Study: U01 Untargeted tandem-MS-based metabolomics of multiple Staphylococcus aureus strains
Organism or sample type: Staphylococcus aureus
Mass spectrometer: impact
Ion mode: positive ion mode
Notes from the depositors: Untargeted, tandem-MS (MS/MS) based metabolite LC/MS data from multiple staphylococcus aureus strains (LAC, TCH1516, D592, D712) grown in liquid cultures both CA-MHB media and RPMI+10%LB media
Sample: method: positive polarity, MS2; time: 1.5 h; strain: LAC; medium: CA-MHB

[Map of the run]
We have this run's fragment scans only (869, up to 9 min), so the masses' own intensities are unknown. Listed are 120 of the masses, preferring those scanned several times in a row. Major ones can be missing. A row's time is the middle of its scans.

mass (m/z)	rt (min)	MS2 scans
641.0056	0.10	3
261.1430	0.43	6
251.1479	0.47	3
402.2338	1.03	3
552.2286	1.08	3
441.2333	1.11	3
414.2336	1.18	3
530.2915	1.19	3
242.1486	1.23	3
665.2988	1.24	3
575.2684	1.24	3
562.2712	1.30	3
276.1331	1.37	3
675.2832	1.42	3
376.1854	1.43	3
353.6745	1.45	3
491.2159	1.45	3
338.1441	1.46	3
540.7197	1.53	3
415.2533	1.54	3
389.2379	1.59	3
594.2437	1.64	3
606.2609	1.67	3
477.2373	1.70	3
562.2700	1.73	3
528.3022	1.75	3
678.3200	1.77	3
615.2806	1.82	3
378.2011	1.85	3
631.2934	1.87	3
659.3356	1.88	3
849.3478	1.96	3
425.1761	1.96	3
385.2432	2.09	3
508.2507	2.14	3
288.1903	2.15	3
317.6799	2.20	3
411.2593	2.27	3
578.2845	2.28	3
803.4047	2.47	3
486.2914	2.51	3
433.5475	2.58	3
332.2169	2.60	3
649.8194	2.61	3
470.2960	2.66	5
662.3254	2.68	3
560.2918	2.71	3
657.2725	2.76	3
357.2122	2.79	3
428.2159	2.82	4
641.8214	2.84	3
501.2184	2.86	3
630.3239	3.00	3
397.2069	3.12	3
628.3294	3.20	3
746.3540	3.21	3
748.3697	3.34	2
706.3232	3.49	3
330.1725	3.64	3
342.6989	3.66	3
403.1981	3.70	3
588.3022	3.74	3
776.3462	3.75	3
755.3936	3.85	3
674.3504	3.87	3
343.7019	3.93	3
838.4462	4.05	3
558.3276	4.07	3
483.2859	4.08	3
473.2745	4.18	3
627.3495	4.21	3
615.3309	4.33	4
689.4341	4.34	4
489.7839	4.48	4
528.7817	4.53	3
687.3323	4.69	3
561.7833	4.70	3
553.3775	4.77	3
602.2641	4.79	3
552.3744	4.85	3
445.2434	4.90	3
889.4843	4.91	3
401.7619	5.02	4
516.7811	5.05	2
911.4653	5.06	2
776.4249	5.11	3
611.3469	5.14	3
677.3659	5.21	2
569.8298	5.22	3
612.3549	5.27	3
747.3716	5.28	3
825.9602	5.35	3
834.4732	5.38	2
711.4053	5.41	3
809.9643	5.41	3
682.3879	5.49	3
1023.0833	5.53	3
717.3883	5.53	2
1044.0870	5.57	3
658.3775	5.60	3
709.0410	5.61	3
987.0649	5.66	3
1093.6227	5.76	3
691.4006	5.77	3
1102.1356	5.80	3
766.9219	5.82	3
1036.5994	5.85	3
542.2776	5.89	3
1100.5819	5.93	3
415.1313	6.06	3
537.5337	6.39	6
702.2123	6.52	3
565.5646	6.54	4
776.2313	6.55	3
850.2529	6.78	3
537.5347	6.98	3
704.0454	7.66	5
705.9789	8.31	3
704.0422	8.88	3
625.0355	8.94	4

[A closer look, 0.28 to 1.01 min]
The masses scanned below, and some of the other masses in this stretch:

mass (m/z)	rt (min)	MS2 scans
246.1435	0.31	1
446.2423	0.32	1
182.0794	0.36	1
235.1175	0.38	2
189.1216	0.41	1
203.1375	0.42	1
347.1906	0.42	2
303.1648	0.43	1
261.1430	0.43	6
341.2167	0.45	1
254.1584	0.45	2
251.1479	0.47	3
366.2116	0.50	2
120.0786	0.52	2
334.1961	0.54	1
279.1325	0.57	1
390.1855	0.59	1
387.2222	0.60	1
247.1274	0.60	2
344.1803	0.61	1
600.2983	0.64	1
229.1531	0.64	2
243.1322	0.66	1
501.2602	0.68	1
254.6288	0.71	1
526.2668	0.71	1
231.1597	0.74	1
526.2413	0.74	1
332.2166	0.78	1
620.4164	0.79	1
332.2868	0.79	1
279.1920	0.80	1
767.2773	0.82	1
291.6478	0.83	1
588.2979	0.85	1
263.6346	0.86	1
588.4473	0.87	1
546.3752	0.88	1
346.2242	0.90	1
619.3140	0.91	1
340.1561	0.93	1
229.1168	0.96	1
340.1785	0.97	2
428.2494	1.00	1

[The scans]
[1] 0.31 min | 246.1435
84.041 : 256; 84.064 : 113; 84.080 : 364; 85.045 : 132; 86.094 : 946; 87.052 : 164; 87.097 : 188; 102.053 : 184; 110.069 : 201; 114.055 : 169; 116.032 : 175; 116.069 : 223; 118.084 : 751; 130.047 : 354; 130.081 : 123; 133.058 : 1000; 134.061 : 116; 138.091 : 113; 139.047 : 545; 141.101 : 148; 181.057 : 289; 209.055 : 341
The ion is C10H20N3O4+. A better scan would help confirm this. Some main peaks are unassigned, so the spectrum may be mixed.

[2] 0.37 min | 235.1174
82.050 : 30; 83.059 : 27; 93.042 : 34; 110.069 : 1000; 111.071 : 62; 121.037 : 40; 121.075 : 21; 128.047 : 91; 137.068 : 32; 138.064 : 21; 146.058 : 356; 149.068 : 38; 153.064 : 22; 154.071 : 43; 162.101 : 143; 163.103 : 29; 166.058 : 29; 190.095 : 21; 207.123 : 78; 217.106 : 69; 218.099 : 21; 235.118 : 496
The ion is C11H15N4O2+. A better scan would help confirm this. Some main peaks are unassigned, so the spectrum may be mixed.

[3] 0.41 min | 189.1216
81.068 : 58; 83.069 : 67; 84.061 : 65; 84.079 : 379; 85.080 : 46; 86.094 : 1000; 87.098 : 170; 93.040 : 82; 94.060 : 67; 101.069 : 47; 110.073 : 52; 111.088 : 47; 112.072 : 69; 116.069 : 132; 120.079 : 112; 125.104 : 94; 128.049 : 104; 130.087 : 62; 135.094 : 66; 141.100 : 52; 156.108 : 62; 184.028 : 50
The ion is C8H17N2O3+. A better scan would help confirm this. Some main peaks are unassigned, so the spectrum may be mixed.

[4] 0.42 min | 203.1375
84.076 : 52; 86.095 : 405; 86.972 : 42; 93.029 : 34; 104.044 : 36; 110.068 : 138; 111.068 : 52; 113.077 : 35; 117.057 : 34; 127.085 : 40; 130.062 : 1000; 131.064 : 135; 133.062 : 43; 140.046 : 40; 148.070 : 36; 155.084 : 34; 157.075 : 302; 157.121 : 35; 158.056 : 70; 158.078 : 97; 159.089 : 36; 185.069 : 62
Tentative composition C9H19N2O3+. A better scan would help confirm this. Estimated probability 0.90.
Ranked candidates for C9H18N2O3 [M+H]+:
- Leu-ala, CC(C)CC(N)C(=O)NC(C)C(=O)O: 12%
- Ala-Ile, CCC(C)C(NC(=O)C(C)N)C(=O)O: 6%
- something else: 82%
Assigned peaks:
- m/z 86.095 C5H12N+ loss of C4H7NO3

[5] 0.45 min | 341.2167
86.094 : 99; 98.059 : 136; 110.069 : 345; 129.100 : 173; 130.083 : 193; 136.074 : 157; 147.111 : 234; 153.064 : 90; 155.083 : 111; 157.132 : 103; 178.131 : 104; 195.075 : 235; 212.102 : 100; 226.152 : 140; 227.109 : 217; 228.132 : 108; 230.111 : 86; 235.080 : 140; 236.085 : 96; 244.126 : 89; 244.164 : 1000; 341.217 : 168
Likely prolylprolyllysine, NCCCCC(NC(=O)C1CCCN1C(=O)C1CCCN1)C(=O)O or a close isomer (C16H28N4O4, [M+H]+). Estimated probability 0.74.
Ranked candidates for C16H28N4O4 [M+H]+:
- prolylprolyllysine, NCCCCC(NC(=O)C1CCCN1C(=O)C1CCCN1)C(=O)O: 24%
- something else: 76%
Assigned peaks:
- m/z 341.217 C16H29N4O4+ precursor
- m/z 244.164 C11H22N3O3+ loss of C5H7NO
- m/z 244.126 C10H18N3O4+ loss of C6H11N
- m/z 230.111 C9H16N3O4+ loss of C7H13N
- m/z 228.132 C10H18N3O3+ loss of C6H11NO
- m/z 226.152 C11H20N3O2+ loss of C5H9NO2
- m/z 212.102 C9H14N3O3+ loss of C7H15NO
- m/z 195.075 C9H11N2O3+ loss of C7H18N2O
- m/z 157.132 C8H17N2O+ loss of C8H12N2O3
- m/z 155.083 C12H11+
- m/z 153.064 C7H9N2O2+ loss of C9H20N2O2
- m/z 147.111 C6H15N2O2+ loss of C10H14N2O2
- m/z 110.069 C5H8N3+
- m/z 98.059 C5H8NO+

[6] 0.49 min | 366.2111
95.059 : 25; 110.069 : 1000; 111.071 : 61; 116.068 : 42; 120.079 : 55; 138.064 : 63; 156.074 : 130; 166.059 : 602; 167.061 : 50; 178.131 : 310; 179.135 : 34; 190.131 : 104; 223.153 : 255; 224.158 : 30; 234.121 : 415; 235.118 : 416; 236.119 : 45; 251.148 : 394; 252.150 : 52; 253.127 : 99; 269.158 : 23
Likely formula C17H27N5O4 ([M+H]+, ion C17H28N5O4+). Estimated probability 1.00.
Ranked candidates for C17H27N5O4 [M+H]+:
- CC(C)CC(N)C(=O)NC(Cc1cnc[nH]1)C(=O)N1CCCC1C(=O)O: 47%
- CCC(C)C(N)C(=O)NC(Cc1cnc[nH]1)C(=O)N1CCCC1C(=O)O: 11%
- something else: 42%
Assigned peaks:
- m/z 253.127 C11H17N4O3+ loss of C6H11NO
- m/z 251.148 C12H19N4O2+ loss of C5H9NO2
- m/z 235.118 C11H15N4O2+ loss of C6H13NO2
- m/z 234.121 C12H16N3O2+ loss of C5H12N2O2
- m/z 223.153 C11H19N4O+ loss of C6H9NO3
- m/z 190.131 C11H16N3+ loss of C6H12N2O4
- m/z 178.131 C10H16N3+ loss of C7H12N2O4

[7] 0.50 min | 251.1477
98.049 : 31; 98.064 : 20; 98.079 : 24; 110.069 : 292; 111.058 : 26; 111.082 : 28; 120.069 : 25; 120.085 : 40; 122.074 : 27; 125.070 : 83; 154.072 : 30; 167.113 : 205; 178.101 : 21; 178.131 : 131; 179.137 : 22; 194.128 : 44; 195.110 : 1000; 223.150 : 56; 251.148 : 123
Tentative composition C12H19N4O2+. Estimated probability 0.81. Likely class: Carboxylic acids and derivatives. A better scan would help confirm this.
Assigned peaks:
- m/z 251.148 C12H19N4O2+ precursor
- m/z 195.110 C10H15N2O2+ loss of C2H4N2
- m/z 194.128 C10H16N3O+ loss of C2H3NO
- m/z 125.070 C6H9N2O+ loss of C6H10N2O

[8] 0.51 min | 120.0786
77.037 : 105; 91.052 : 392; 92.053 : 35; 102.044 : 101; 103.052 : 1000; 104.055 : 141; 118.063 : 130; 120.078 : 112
Ranked ion formulas (unconfirmed): C6H11NNa+, score 0.15. Neutral losses: NH3 to 103.052.

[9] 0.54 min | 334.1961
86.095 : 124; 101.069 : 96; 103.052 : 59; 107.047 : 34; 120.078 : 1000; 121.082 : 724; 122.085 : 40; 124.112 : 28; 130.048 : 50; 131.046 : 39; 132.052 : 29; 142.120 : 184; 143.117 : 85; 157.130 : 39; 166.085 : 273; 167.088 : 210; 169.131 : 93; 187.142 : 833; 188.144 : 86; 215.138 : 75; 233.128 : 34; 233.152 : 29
Likely formula C14H27N3O6 ([M+H]+, ion C14H28N3O6+). A better scan would help confirm this. Estimated probability 0.92.
Assigned peaks:
- m/z 215.138 C10H19N2O3+ loss of C4H9NO3
- m/z 187.142 C9H19N2O2+ loss of C5H9NO4
- m/z 169.131 C9H17N2O+ loss of C5H11NO5
- m/z 166.085 C9H12NO2+
- m/z 143.117 C7H15N2O+ loss of C7H13NO5
- m/z 130.048 C5H8NO3+
- m/z 103.052 C8H7+
- m/z 86.095 C5H12N+

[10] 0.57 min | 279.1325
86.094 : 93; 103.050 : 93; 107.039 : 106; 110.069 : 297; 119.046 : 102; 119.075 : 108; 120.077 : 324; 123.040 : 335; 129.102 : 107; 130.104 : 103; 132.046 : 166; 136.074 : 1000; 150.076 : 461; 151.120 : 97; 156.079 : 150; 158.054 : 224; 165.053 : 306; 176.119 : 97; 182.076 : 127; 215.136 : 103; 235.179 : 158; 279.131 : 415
No annotation.

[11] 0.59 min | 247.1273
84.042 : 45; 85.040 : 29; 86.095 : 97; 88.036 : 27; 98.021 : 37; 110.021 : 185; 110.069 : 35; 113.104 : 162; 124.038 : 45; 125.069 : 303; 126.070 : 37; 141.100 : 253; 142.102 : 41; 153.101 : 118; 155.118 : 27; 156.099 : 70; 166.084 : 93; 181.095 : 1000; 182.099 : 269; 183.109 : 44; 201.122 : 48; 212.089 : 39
[M+H]+ of C10H18N2O5; a weak lead is aspartylleucine, CC(C)CC(NC(=O)C(N)CC(=O)O)C(=O)O or something close to it. Estimated probability 0.56. Likely class: Carboxylic acids and derivatives.
Assigned peaks:
- m/z 201.122 C9H17N2O3+ loss of CH2O2
- m/z 181.095 C9H13N2O2+
- m/z 166.084 C9H12NO2+
- m/z 153.101 C8H13N2O+ loss of C2H6O4
- m/z 125.069 C6H9N2O+ loss of C4H10O4
- m/z 124.038 C6H6NO2+
- m/z 86.095 C5H12N+ loss of C5H7NO5

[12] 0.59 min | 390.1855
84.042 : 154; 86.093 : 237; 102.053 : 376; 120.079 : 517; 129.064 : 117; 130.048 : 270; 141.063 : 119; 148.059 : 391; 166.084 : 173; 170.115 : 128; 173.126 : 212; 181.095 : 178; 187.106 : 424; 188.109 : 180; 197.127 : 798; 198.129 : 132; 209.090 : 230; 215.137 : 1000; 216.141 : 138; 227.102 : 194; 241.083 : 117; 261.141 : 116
[M+H]+ of C16H27N3O8; a weak lead is Glu-Leu-Glu, CC(C)CC(NC(=O)C(N)CCC(=O)O)C(=O)NC(CCC(=O)O)C(=O)O or something close to it. Estimated probability 0.51.
Ranked candidates for C16H27N3O8 [M+H]+:
- Glu-Leu-Glu, CC(C)CC(NC(=O)C(N)CCC(=O)O)C(=O)NC(CCC(=O)O)C(=O)O: 14%
- something else: 86%
Assigned peaks:
- m/z 261.141 C11H21N2O5+ loss of C5H7NO3
- m/z 241.083 C10H13N2O5+ loss of C6H15NO3
- m/z 227.102 C10H15N2O4+ loss of C6H13NO4
- m/z 215.137 C10H19N2O3+ loss of C6H9NO5
- m/z 209.090 C10H13N2O3+ loss of C6H15NO5
- m/z 197.127 C10H17N2O2+ loss of C6H11NO6
- m/z 187.106 C8H15N2O3+
- m/z 181.095 C9H13N2O2+
- m/z 166.084 C9H12NO2+
- m/z 148.059 C5H10NO4+
- m/z 130.048 C5H8NO3+
- m/z 129.064 C5H9N2O2+
- m/z 120.079 C8H10N+
- m/z 102.053 C4H8NO2+

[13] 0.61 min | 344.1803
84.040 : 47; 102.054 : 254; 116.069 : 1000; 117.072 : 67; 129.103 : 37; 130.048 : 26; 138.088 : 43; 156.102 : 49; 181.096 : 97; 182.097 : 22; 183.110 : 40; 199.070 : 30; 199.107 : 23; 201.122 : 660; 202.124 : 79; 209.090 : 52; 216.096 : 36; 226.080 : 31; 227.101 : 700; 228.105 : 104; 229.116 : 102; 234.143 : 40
[M+H]+ of C15H25N3O6; a weak lead is Glu-Val-Pro, CC(C)C(NC(=O)C(N)CCC(=O)O)C(=O)N1CCCC1C(=O)O or something close to it. Estimated probability 0.55. Likely class: Carboxylic acids and derivatives.
Assigned peaks:
- m/z 234.143 C9H20N3O4+ loss of C6H6O2
- m/z 229.116 C10H17N2O4+ loss of C5H9NO2
- m/z 227.101 C10H15N2O4+ loss of C5H11NO2
- m/z 209.090 C10H13N2O3+ loss of C5H13NO3
- m/z 201.122 C9H17N2O3+ loss of C6H9NO3
- m/z 181.096 C9H13N2O2+ loss of C6H13NO4
- m/z 156.102 C8H14NO2+ loss of C7H12N2O4
- m/z 116.069 C5H10NO2+
- m/z 102.054 C4H8NO2+

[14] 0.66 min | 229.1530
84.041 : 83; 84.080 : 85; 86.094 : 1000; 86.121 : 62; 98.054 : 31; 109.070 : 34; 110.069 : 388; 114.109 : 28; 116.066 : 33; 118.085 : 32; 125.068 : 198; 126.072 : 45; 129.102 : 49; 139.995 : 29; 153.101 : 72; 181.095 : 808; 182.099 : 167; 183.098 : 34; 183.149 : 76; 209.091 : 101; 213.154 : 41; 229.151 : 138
The ion is C11H21N2O3+. A better scan would help confirm this. Some main peaks are unassigned, so the spectrum may be mixed.

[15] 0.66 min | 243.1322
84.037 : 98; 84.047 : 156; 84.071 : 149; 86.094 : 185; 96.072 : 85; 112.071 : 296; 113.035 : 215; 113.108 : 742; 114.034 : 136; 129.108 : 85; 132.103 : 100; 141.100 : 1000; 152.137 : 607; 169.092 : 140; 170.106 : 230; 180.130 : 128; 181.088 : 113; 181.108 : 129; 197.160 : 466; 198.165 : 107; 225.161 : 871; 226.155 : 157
Tentative composition C11H19N2O4+. A better scan would help confirm this. Some main peaks are unassigned, so the spectrum may be mixed.

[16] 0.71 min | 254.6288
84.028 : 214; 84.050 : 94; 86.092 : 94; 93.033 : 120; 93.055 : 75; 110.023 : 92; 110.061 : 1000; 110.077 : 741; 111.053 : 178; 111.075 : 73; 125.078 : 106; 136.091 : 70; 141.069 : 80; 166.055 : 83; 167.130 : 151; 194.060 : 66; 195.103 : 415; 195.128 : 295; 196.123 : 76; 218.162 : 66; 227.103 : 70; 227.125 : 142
No confident match or formula.

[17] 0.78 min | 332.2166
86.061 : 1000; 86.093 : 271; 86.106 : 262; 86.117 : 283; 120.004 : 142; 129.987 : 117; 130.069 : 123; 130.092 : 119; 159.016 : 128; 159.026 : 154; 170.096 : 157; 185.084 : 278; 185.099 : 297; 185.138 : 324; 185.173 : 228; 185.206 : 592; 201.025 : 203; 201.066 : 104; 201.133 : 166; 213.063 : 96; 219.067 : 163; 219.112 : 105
Tentative composition C15H30N3O5+. A better scan would help confirm this.

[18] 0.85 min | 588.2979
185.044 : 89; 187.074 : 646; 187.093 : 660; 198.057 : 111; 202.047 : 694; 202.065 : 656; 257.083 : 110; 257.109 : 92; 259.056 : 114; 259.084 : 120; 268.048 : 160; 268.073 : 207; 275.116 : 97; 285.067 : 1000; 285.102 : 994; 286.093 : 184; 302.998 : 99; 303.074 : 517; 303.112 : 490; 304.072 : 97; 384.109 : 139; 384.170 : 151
Likely formula C24H41N7O10 ([M+H]+, ion C24H42N7O10+). Estimated probability 0.89. Likely class: Carboxylic acids and derivatives. A better scan would help confirm this.
Assigned peaks:
- m/z 384.170 C12H26N5O9+
- m/z 384.109 C9H18N7O10+
- m/z 268.073 C19H10NO+
- m/z 257.109 C6H17N4O7+
- m/z 202.047 C7H4N7O+
- m/z 187.074 C12H11O2+

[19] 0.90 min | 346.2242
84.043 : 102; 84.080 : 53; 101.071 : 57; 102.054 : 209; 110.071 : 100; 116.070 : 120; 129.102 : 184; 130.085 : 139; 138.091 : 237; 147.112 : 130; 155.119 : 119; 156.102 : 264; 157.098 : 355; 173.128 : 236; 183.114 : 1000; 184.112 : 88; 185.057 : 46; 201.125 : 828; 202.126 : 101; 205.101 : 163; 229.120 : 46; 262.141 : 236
By mass alone: 156.102 C8H14NO2+, 116.070 C5H10NO2+, 102.054 C4H8NO2+, 101.071 C4H9N2O+, 84.080 C5H10N+.

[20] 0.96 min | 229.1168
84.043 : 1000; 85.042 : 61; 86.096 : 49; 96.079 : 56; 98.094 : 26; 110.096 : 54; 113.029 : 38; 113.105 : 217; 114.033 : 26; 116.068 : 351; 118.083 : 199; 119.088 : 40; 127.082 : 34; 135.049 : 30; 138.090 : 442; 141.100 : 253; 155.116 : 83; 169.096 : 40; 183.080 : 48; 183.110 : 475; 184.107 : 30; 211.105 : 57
Likely formula C10H16N2O4 ([M+H]+, ion C10H17N2O4+). Estimated probability 0.81. Likely class: Carboxylic acids and derivatives. A better scan would help confirm this.
Assigned peaks:
- m/z 211.105 C10H15N2O3+ loss of H2O
- m/z 183.110 C9H15N2O2+ loss of CH2O2
- m/z 169.096 C8H13N2O2+ loss of C2H4O2
- m/z 155.116 C8H15N2O+ loss of C2H2O3
- m/z 138.090 C8H12NO+ loss of C2H5NO3
- m/z 110.096 C7H12N+ loss of C3H5NO4
- m/z 86.096 C5H12N+ loss of C5H5NO4
- m/z 84.043 C4H6NO+ loss of C6H11NO3

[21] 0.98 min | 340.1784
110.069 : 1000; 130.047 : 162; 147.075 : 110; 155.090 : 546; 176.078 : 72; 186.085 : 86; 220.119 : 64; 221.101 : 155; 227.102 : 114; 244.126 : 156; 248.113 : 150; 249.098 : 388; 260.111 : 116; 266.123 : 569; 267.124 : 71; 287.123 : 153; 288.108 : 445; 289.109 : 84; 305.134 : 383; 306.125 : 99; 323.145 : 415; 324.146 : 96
Reads as metal adduct ion. Estimated probability 0.62.

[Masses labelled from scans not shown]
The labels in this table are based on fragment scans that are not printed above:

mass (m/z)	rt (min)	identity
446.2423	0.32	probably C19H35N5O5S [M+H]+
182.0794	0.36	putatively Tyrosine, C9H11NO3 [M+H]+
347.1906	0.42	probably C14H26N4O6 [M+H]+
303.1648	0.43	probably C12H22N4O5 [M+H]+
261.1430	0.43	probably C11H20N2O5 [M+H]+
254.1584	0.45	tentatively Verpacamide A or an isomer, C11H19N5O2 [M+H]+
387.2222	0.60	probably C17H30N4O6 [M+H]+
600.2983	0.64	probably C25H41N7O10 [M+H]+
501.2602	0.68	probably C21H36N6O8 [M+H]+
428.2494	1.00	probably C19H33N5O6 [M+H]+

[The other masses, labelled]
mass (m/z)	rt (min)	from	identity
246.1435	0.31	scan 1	probably C10H20N3O4+ (the spectrum may be mixed)
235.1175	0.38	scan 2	probably C11H15N4O2+ (the spectrum may be mixed)
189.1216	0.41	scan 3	probably C8H17N2O3+ (the spectrum may be mixed)
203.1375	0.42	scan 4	tentatively C9H19N2O3+
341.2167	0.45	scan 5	likely prolylprolyllysine or an isomer, C16H28N4O4 [M+H]+
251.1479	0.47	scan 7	tentatively C12H19N4O2+
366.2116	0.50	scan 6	probably C17H27N5O4 [M+H]+
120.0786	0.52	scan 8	unknown
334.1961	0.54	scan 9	probably C14H27N3O6 [M+H]+
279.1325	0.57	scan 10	unknown
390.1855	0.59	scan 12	tentatively Glu-Leu-Glu or an isomer, C16H27N3O8 [M+H]+
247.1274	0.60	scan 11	tentatively aspartylleucine or an isomer, C10H18N2O5 [M+H]+
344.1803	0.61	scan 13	tentatively Glu-Val-Pro or an isomer, C15H25N3O6 [M+H]+
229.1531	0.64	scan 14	probably C11H21N2O3+ (the spectrum may be mixed)
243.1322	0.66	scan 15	tentatively C11H19N2O4+ (the spectrum may be mixed)
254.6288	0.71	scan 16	unknown
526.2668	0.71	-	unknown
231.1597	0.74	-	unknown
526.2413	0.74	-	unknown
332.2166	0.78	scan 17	tentatively C15H30N3O5+
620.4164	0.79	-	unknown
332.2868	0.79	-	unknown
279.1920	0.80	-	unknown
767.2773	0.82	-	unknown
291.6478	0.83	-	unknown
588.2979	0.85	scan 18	probably C24H41N7O10 [M+H]+
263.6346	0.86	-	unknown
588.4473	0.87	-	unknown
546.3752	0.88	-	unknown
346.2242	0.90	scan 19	unknown
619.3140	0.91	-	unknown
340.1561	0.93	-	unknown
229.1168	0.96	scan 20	probably C10H16N2O4 [M+H]+
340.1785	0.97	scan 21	probably a metal adduct ion